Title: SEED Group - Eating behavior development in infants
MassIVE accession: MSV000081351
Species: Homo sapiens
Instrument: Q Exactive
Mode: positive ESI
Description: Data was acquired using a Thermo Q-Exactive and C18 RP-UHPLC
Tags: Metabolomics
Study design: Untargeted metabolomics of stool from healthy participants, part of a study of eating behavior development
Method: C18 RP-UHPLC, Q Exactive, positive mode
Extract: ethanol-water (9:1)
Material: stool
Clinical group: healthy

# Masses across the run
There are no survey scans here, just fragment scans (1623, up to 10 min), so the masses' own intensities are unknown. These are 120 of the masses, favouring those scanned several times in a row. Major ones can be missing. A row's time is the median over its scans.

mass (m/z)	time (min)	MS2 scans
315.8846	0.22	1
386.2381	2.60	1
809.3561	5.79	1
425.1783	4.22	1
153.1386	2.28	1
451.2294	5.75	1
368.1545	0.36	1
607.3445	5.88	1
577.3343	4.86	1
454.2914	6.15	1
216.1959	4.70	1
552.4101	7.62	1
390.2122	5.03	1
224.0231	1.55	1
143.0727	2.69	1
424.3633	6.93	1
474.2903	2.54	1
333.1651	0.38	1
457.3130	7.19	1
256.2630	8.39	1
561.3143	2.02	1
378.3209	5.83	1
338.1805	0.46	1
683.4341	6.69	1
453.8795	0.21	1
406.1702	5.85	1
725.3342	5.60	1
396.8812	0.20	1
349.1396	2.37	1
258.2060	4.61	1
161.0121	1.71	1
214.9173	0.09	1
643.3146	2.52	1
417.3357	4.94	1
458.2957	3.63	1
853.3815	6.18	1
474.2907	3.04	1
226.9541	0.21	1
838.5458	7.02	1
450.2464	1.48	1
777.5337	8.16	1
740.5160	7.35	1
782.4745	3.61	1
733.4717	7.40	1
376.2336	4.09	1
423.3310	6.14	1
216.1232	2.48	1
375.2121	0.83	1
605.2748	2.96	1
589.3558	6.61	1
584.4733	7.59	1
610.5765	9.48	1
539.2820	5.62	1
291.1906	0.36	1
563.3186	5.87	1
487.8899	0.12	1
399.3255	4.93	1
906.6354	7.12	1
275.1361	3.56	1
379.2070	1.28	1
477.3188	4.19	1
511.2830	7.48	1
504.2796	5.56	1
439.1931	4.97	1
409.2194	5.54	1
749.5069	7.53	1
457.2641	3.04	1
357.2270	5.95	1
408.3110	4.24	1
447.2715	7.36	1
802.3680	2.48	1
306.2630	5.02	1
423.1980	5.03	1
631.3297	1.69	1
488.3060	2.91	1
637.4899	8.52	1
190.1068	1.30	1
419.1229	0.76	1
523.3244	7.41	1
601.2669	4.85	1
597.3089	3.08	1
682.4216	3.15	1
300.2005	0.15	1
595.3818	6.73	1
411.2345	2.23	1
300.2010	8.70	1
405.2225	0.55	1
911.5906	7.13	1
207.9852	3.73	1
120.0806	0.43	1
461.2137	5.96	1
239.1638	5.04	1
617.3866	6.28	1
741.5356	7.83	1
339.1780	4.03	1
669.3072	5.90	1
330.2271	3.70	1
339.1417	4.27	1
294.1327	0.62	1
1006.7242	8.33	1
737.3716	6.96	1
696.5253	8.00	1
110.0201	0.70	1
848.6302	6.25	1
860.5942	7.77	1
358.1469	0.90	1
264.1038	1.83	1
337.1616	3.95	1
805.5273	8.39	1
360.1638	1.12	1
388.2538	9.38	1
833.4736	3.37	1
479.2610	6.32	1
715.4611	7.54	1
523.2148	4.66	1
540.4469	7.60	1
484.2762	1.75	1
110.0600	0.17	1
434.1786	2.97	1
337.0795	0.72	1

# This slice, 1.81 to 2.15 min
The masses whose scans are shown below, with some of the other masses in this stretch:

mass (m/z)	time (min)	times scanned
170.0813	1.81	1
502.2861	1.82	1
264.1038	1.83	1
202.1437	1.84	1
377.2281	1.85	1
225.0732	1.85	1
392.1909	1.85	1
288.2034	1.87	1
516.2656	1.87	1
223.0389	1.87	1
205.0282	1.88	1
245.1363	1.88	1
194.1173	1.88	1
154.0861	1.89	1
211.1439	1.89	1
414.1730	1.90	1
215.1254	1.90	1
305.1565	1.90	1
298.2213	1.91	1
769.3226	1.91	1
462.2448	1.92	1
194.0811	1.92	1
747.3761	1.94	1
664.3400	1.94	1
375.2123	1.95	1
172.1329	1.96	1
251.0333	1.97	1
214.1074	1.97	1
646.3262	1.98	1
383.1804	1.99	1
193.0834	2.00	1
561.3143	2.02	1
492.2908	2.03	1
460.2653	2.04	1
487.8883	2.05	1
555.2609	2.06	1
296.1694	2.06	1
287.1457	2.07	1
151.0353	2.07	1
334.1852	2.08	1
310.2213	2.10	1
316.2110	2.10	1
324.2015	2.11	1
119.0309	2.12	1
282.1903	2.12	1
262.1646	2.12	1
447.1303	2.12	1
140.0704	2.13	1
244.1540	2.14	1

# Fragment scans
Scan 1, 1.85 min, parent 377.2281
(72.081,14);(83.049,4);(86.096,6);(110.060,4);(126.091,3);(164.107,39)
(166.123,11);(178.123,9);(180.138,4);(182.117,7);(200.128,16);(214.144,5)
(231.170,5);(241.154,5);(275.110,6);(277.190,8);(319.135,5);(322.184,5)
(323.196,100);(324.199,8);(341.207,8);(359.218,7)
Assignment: C17H33N2O7+; most likely C17H32N2O7 as [M+H]+. No structure assigned. Confidence 0.93.
Peaks:
  72.081 = C4H10N+
  86.096 = C5H12N+
  164.107 = C10H14NO+
  166.123 = C10H16NO+
  178.123 = C11H16NO+
  182.117 = C10H16NO2+
  200.128 = C10H18NO3+
  214.144 = C11H20NO3+
  231.170 = C11H23N2O3+
  241.154 = C12H21N2O3+
  277.190 = C16H25N2O2+
  323.196 = C17H27N2O4+ (3 H2O lost)
  341.207 = C17H29N2O5+ (2 H2O lost)
  359.218 = C17H31N2O6+ (H2O lost)

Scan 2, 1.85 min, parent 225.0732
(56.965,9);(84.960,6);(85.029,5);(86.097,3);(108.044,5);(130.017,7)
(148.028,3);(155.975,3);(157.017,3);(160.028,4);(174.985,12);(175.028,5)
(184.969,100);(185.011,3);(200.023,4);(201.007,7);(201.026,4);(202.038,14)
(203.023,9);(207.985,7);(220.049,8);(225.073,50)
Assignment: Ion formula probably C9H14NaO5+. This ion alone may not settle the call. Much of the strong signal is not assigned to this ion.

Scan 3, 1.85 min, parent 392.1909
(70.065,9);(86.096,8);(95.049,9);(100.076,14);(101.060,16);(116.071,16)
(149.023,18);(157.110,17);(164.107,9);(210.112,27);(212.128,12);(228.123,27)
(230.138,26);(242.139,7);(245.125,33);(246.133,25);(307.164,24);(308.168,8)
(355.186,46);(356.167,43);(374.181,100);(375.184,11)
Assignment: C17H30NO9+; most likely C17H29NO9 as [M+H]+. No structure assigned. Confidence 0.74.
Peaks:
  70.065 = C4H8N+
  86.096 = C5H12N+
  95.049 = C6H7O+
  100.076 = C5H10NO+
  101.060 = C5H9O2+
  116.071 = C5H10NO2+
  149.023 = C8H5O3+
  164.107 = C10H14NO+
  210.112 = C11H16NO3+
  212.128 = C11H18NO3+
  228.123 = C11H18NO4+
  230.138 = C11H20NO4+
  242.139 = C12H20NO4+
  246.133 = C11H20NO5+
  374.181 = C17H28NO8+ (H2O lost)

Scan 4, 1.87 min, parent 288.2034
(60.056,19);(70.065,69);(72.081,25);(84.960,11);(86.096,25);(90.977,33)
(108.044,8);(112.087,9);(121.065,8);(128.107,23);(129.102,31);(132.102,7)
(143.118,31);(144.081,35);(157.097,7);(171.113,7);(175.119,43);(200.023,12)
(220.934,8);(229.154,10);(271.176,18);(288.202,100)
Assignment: C12H26N5O3+; most likely C12H25N5O3 as [M+H]+. No structure assigned. Confidence 0.93. Class: Carboxylic acids and derivatives.
Chance of each structure for C12H25N5O3 [M+H]+:
  Arginylleucine, CC(C)CC(NC(=O)C(N)CCCNC(=N)N)C(=O)O 21%
  CCC(C)C(NC(=O)C(N)CCCN=C(N)N)C(=O)O 5%
  not listed 74%
Peaks:
  70.065 = C4H8N+
  72.081 = C4H10N+
  86.096 = C5H12N+
  108.044 = C6H6NO+
  112.087 = C5H10N3+
  121.065 = C8H9O+
  128.107 = C7H14NO+
  129.102 = C6H13N2O+
  132.102 = C6H14NO2+
  143.118 = C7H15N2O+
  144.081 = C10H10N+
  157.097 = C7H13N2O2+
  171.113 = C8H15N2O2+
  175.119 = C6H15N4O2+
  229.154 = C11H21N2O3+ (CH5N3 lost)
  271.176 = C12H23N4O3+ (NH3 lost)
  288.202 = precursor

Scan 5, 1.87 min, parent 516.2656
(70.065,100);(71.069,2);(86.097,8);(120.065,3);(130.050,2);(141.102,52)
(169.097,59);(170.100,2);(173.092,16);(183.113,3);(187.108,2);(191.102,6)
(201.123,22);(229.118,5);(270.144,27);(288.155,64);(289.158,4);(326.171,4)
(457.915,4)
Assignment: C22H38N5O9+; most likely C22H37N5O9 as [M+H]+. No structure assigned. Confidence 1.00.
Chance of each structure for C22H37N5O9 [M+H]+:
  CC(C)CC(NC(=O)C(N)CC(=O)O)C(=O)N1CCCC1C(=O)NC(C)C(=O)NC(C(=O)O)C(C)O (in silico) 6%
  CCC(C)C(NC(=O)C(N)CC(=O)O)C(=O)N1CCCC1C(=O)NC(C)C(=O)NC(C(=O)O)C(C)O (in silico) 5%
  not listed 89%
Peaks:
  70.065 = C4H8N+
  86.097 = C5H12N+
  141.102 = C7H13N2O+
  169.097 = C8H13N2O2+
  173.092 = C7H13N2O3+
  191.102 = C7H15N2O4+
  201.123 = C9H17N2O3+
  229.118 = C10H17N2O4+
  270.144 = C12H20N3O4+
  288.155 = C12H22N3O5+

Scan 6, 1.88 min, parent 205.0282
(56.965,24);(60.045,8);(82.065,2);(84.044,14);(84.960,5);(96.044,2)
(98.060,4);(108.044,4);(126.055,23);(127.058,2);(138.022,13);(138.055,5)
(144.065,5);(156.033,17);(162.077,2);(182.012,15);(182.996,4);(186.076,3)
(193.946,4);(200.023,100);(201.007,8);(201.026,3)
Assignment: Probably not a sample metabolite as such: calcium adduct ion, CaC5H12N3OCl+. Confidence 0.50.

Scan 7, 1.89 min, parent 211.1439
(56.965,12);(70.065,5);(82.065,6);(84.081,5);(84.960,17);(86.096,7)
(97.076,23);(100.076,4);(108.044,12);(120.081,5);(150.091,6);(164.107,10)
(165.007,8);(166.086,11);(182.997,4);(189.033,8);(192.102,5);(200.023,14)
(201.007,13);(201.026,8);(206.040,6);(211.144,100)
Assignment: The ion is C11H19N2O2+. Confidence 1.00.
Peaks:
  70.065 = C4H8N+
  82.065 = C5H8N+
  84.081 = C5H10N+
  86.096 = C5H12N+
  97.076 = C5H9N2+
  100.076 = C5H10NO+
  108.044 = C6H6NO+
  120.081 = C8H10N+ (C3H9NO2 lost)
  150.091 = C9H12NO+ (C2H7NO lost)
  164.107 = C10H14NO+ (CH5NO lost)
  166.086 = C9H12NO2+ (C2H7N lost)
  211.144 = precursor

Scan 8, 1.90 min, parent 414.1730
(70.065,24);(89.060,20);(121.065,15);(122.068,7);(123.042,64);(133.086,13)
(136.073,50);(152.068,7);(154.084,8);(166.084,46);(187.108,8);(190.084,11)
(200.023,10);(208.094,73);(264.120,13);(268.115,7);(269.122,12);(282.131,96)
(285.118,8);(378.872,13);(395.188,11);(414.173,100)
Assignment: Comes out with scan 3, and together they fit one molecule, C17H29NO9, as [M+H]+ there and [M+Na]+ here. The ion is then C17H29NNaO9+.
Peaks:
  70.065 = C4H8N+
  89.060 = C4H9O2+
  121.065 = C8H9O+
  123.042 = C5H8NaO2+
  136.073 = C6H11NNaO+
  152.068 = C6H11NNaO2+
  154.084 = C6H13NNaO2+
  166.084 = C7H13NNaO2+
  190.084 = C9H13NNaO2+
  208.094 = C9H15NNaO3+
  264.120 = C12H19NNaO4+
  268.115 = C11H19NNaO5+
  269.122 = C10H21O8+
  282.131 = C12H21NNaO5+
  285.118 = C10H21O9+
  414.173 = precursor

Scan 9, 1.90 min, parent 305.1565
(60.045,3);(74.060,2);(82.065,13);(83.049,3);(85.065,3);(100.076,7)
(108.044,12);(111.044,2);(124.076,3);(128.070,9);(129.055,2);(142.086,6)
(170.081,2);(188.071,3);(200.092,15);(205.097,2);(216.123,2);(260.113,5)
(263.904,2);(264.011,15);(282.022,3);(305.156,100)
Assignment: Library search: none. No formula scored well. Fragments with one fitting formula: 142.086 C7H12NO2+, 128.070 C6H10NO2+, 124.076 C7H10NO+, 111.044 C6H7O2+, 108.044 C6H6NO+, 100.076 C5H10NO+, 85.065 C5H9O+, 83.049 C5H7O+, 82.065 C5H8N+, 74.060 C3H8NO+, 60.045 C2H6NO+.

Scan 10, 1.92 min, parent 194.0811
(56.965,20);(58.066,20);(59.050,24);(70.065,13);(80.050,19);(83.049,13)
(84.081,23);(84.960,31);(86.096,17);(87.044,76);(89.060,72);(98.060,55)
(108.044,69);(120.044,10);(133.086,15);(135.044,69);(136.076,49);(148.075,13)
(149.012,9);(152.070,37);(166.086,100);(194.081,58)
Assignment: The ion is C10H12NO3+. Confidence 0.99.
Peaks:
  58.066 = C3H8N+
  59.050 = C3H7O+
  70.065 = C4H8N+
  80.050 = C5H6N+
  83.049 = C5H7O+
  87.044 = C4H7O2+
  89.060 = C4H9O2+
  98.060 = C5H8NO+ (C5H4O2 lost)
  108.044 = C6H6NO+ (C4H6O2 lost)
  120.044 = C7H6NO+ (C3H6O2 lost)
  135.044 = C8H7O2+ (C2H5NO lost)
  136.076 = C8H10NO+ (C2H2O2 lost)
  148.075 = C9H10NO+ (CH2O2 lost)
  152.070 = C8H10NO2+ (C2H2O lost)
  166.086 = C9H12NO2+ (CO lost)
  194.081 = precursor

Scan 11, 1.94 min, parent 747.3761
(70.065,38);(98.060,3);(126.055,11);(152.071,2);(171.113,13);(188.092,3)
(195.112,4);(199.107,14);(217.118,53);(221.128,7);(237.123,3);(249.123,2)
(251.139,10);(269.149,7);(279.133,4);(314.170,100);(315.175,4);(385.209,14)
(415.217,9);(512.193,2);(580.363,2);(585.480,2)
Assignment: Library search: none. No formula scored well. Fragments with one fitting formula: 171.113 C8H15N2O2+, 126.055 C6H8NO2+, 70.065 C4H8N+. Often a marker: 70.065 (proline immonium); isomers are possible.

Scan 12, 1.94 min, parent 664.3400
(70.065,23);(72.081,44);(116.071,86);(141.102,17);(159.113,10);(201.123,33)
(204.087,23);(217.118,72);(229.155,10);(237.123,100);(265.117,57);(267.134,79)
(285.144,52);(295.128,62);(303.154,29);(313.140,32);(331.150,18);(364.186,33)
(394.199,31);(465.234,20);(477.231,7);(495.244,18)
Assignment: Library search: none. Ranked ion formulas (unconfirmed): C28H50N5O13+, score 0.18. Fragments with one fitting formula: 159.113 C7H15N2O2+, 141.102 C7H13N2O+, 116.071 C5H10NO2+, 72.081 C4H10N+, 70.065 C4H8N+. Often a marker: 70.065 (proline immonium); isomers are possible.

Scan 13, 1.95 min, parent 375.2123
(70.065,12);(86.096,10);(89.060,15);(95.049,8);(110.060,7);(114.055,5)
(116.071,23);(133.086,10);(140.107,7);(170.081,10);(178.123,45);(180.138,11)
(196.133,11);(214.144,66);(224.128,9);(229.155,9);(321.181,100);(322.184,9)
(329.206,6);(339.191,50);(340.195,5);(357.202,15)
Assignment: C17H31N2O7+; most likely C17H30N2O7 as [M+H]+. No structure assigned. Confidence 0.96. Class: Carboxylic acids and derivatives.
Peaks:
  70.065 = C4H8N+
  86.096 = C5H12N+
  89.060 = C4H9O2+
  95.049 = C6H7O+
  110.060 = C6H8NO+
  114.055 = C5H8NO2+
  116.071 = C5H10NO2+
  140.107 = C8H14NO+
  170.081 = C8H12NO3+
  178.123 = C11H16NO+
  180.138 = C11H18NO+
  196.133 = C11H18NO2+
  214.144 = C11H20NO3+
  224.128 = C12H18NO3+
  229.155 = C11H21N2O3+
  321.181 = C17H25N2O4+ (3 H2O lost)
  329.206 = C16H29N2O5+ (CH2O2 lost)
  339.191 = C17H27N2O5+ (2 H2O lost)
  357.202 = C17H29N2O6+ (H2O lost)

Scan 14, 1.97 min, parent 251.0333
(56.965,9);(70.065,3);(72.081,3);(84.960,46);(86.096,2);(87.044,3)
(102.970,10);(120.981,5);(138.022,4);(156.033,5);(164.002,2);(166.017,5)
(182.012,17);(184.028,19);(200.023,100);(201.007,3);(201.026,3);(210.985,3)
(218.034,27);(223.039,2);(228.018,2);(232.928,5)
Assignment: Probably not a sample metabolite as such: calcium adduct ion, CaC9H11N2O4+. Confidence 0.64.

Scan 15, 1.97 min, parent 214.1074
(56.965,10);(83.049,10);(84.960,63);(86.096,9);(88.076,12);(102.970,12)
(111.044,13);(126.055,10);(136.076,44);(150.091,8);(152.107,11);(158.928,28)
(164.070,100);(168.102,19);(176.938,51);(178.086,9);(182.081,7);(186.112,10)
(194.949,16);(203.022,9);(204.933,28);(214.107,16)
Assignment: The ion is C10H16NO4+. Confidence 0.93.
Peaks:
  83.049 = C5H7O+
  86.096 = C5H12N+
  88.076 = C4H10NO+
  111.044 = C6H7O2+
  126.055 = C6H8NO2+ (C4H8O2 lost)
  136.076 = C8H10NO+ (C2H6O3 lost)
  150.091 = C9H12NO+ (CH2O2 + H2O lost)
  152.107 = C9H14NO+ (CH2O3 lost)
  164.070 = C9H10NO2+
  168.102 = C9H14NO2+ (CH2O2 lost)
  178.086 = C10H12NO2+ (2 H2O lost)
  182.081 = C9H12NO3+ (CH4O lost)
  186.112 = C9H16NO3+ (CO lost)
  214.107 = precursor

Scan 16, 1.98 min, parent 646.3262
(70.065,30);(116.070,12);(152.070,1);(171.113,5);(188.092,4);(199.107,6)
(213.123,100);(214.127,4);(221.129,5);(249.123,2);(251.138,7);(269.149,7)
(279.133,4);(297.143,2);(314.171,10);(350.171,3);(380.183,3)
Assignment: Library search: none. No formula scored well. Fragments with one fitting formula: 116.070 C5H10NO2+, 70.065 C4H8N+. Often a marker: 70.065 (proline immonium); isomers are possible.

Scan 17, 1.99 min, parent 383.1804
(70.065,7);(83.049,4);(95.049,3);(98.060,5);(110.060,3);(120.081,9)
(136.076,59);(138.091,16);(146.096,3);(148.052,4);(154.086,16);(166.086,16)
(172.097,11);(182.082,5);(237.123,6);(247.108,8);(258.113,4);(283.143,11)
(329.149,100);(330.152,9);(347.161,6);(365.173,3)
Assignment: Ion formula probably C18H27N2O7+. Confidence 0.57.
Peaks:
  70.065 = C4H8N+
  83.049 = C5H7O+
  98.060 = C5H8NO+
  120.081 = C8H10N+
  136.076 = C8H10NO+
  138.091 = C8H12NO+
  154.086 = C8H12NO2+
  166.086 = C9H12NO2+
  172.097 = C8H14NO3+
  182.082 = C9H12NO3+
  237.123 = C12H17N2O3+
  247.108 = C13H15N2O3+
  283.143 = C17H19N2O2+
  329.149 = C18H21N2O4+ (3 H2O lost)
  347.161 = C18H23N2O5+ (2 H2O lost)

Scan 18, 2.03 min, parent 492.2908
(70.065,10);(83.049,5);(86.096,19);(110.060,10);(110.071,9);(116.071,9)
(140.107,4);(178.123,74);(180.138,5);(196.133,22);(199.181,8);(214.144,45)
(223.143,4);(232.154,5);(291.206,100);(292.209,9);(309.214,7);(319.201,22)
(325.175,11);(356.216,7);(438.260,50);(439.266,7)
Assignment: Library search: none. No formula scored well. Precursor loses 3 H2O to 438.260. Fragments with one fitting formula: 116.071 C5H10NO2+, 110.071 C5H8N3+, 110.060 C6H8NO+, 86.096 C5H12N+, 83.049 C5H7O+, 70.065 C4H8N+. Often a marker: 86.096 (leucine or isoleucine immonium); isomers are possible.

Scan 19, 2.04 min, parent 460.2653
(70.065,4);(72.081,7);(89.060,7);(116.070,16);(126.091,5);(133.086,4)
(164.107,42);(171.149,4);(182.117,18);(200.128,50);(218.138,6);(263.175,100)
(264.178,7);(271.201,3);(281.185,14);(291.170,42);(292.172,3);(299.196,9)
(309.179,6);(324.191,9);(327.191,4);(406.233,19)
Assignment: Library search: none. No formula scored well. Precursor loses 3 H2O to 406.233. Fragments with one fitting formula: 164.107 C10H14NO+, 116.070 C5H10NO2+, 89.060 C4H9O2+, 72.081 C4H10N+.

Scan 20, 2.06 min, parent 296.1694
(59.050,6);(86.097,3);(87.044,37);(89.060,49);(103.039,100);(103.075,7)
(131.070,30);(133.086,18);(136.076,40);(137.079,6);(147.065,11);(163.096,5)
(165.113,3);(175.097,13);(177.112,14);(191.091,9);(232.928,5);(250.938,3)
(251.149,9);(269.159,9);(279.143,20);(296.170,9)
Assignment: The ion is C12H26NO7+. Confidence 0.91.
Peaks:
  59.050 = C3H7O+
  87.044 = C4H7O2+
  89.060 = C4H9O2+
  103.039 = C4H7O3+
  103.075 = C5H11O2+
  131.070 = C6H11O3+
  147.065 = C6H11O4+
  163.096 = C7H15O4+
  175.097 = C8H15O4+
  177.112 = C8H17O4+
  191.091 = C8H15O5+
  251.149 = C11H23O6+ (CH3NO lost)
  269.159 = C11H25O7+ (HCN lost)
  279.143 = C12H23O7+ (NH3 lost)
  296.170 = precursor

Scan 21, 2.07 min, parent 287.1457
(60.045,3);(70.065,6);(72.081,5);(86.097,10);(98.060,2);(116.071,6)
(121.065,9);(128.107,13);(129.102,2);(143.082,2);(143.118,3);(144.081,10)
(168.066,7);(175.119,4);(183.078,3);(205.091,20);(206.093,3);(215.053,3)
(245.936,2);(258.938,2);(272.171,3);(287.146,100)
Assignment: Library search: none. No formula scored well. Fragments with one fitting formula: 121.065 C8H9O+, 86.097 C5H12N+, 72.081 C4H10N+, 70.065 C4H8N+, 60.045 C2H6NO+. Often a marker: 86.097 (leucine or isoleucine immonium), 70.065 (proline immonium); isomers are possible.

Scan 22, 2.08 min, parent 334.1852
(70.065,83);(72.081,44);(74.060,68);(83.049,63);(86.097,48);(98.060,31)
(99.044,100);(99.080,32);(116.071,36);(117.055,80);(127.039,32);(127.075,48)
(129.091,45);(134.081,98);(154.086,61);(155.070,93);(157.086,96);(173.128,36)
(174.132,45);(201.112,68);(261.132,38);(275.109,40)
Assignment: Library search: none. Ranked ion formulas (unconfirmed): C15H28NO7+, score 0.71. Assuming C15H28NO7+: peaks explained: 201.112 C10H17O4+, 157.086 C8H13O3+, 155.070 C8H11O3+, 154.086 C8H12NO2+, 129.091 C7H13O2+, 127.075 C7H11O2+, 127.039 C6H7O3+, 117.055 C5H9O3+, 99.080 C6H11O+, 99.044 C5H7O2+, 83.049 C5H7O+.

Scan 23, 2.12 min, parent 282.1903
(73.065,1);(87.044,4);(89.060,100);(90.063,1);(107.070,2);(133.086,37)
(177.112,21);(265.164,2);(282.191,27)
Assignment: Likely 18-Crown-6, C1COCCOCCOCCOCCOCCO1 (C12H24O6, [M+NH4]+). Confidence 0.79. Class: Organooxygen compounds.
Chance of each structure for C12H24O6 [M+NH4]+:
  18-Crown-6, C1COCCOCCOCCOCCOCCO1 79%
  not listed 21%
Peaks:
  89.060 = C4H9O2+
  177.112 = C8H17O4+
  282.191 = precursor

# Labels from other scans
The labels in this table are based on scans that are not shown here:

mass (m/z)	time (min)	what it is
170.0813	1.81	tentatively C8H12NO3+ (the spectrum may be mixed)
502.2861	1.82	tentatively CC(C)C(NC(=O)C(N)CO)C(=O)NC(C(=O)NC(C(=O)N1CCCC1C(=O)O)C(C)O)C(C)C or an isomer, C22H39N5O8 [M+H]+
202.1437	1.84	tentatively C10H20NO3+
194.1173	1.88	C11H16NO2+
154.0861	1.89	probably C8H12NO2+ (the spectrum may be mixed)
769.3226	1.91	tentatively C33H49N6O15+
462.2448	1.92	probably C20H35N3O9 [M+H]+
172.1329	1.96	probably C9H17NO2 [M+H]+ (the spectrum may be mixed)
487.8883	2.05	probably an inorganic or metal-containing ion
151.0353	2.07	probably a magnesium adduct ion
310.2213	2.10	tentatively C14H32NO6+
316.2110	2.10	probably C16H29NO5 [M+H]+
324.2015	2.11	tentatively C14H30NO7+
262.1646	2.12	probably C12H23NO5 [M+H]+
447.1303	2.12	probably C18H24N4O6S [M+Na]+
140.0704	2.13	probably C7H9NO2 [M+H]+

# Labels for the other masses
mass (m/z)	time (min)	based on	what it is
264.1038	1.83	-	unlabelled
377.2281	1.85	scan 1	probably C17H32N2O7 [M+H]+
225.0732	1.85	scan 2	tentatively C9H14NaO5+ (the spectrum may be mixed)
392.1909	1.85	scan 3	probably C17H29NO9 [M+H]+
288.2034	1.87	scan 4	probably C12H25N5O3 [M+H]+
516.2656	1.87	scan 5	probably C22H37N5O9 [M+H]+
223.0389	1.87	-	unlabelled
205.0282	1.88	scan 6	probably a calcium adduct ion
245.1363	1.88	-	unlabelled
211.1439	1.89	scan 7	C11H19N2O2+
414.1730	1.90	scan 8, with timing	probably [M+Na]+ of the molecule that gives 392.1909 (C17H29NO9)
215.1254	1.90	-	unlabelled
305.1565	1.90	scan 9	unlabelled
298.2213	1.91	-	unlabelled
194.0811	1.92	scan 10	C10H12NO3+
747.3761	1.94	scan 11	unlabelled
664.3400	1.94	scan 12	unlabelled
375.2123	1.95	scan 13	probably C17H30N2O7 [M+H]+
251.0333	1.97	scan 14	probably a calcium adduct ion
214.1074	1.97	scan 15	C10H16NO4+
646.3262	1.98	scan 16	unlabelled
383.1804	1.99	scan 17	tentatively C18H27N2O7+
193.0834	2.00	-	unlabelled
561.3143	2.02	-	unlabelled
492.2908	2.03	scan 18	unlabelled
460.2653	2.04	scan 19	unlabelled
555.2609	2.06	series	probably an ethoxylated polymer, in a series with steps of C2H4O
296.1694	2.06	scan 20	C12H26NO7+
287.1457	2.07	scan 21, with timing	probably [M+Na]+ of the molecule that gives 282.1903 (likely 18-Crown-6), usually a lab contaminant
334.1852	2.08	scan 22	unlabelled
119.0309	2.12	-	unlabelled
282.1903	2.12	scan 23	likely 18-Crown-6, C12H24O6 [M+NH4]+, usually a lab contaminant
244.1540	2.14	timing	probably [M+H-H2O]+ of the molecule that gives 262.1646 (C12H23NO5)

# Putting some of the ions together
- At 1.85 min, 2 masses probably come from one molecule, C17H29NO9: 392.1909 [M+H]+ and 414.1730 [M+Na]+.
- At 2.12 min, 2 masses probably come from one molecule, likely 18-Crown-6 (C12H24O6), usually a lab contaminant: 282.1903 [M+NH4]+ and 287.1457 [M+Na]+.
- At 2.12 min, 2 masses probably come from one molecule, C12H23NO5: 262.1646 [M+H]+ and 244.1540 [M+H-H2O]+.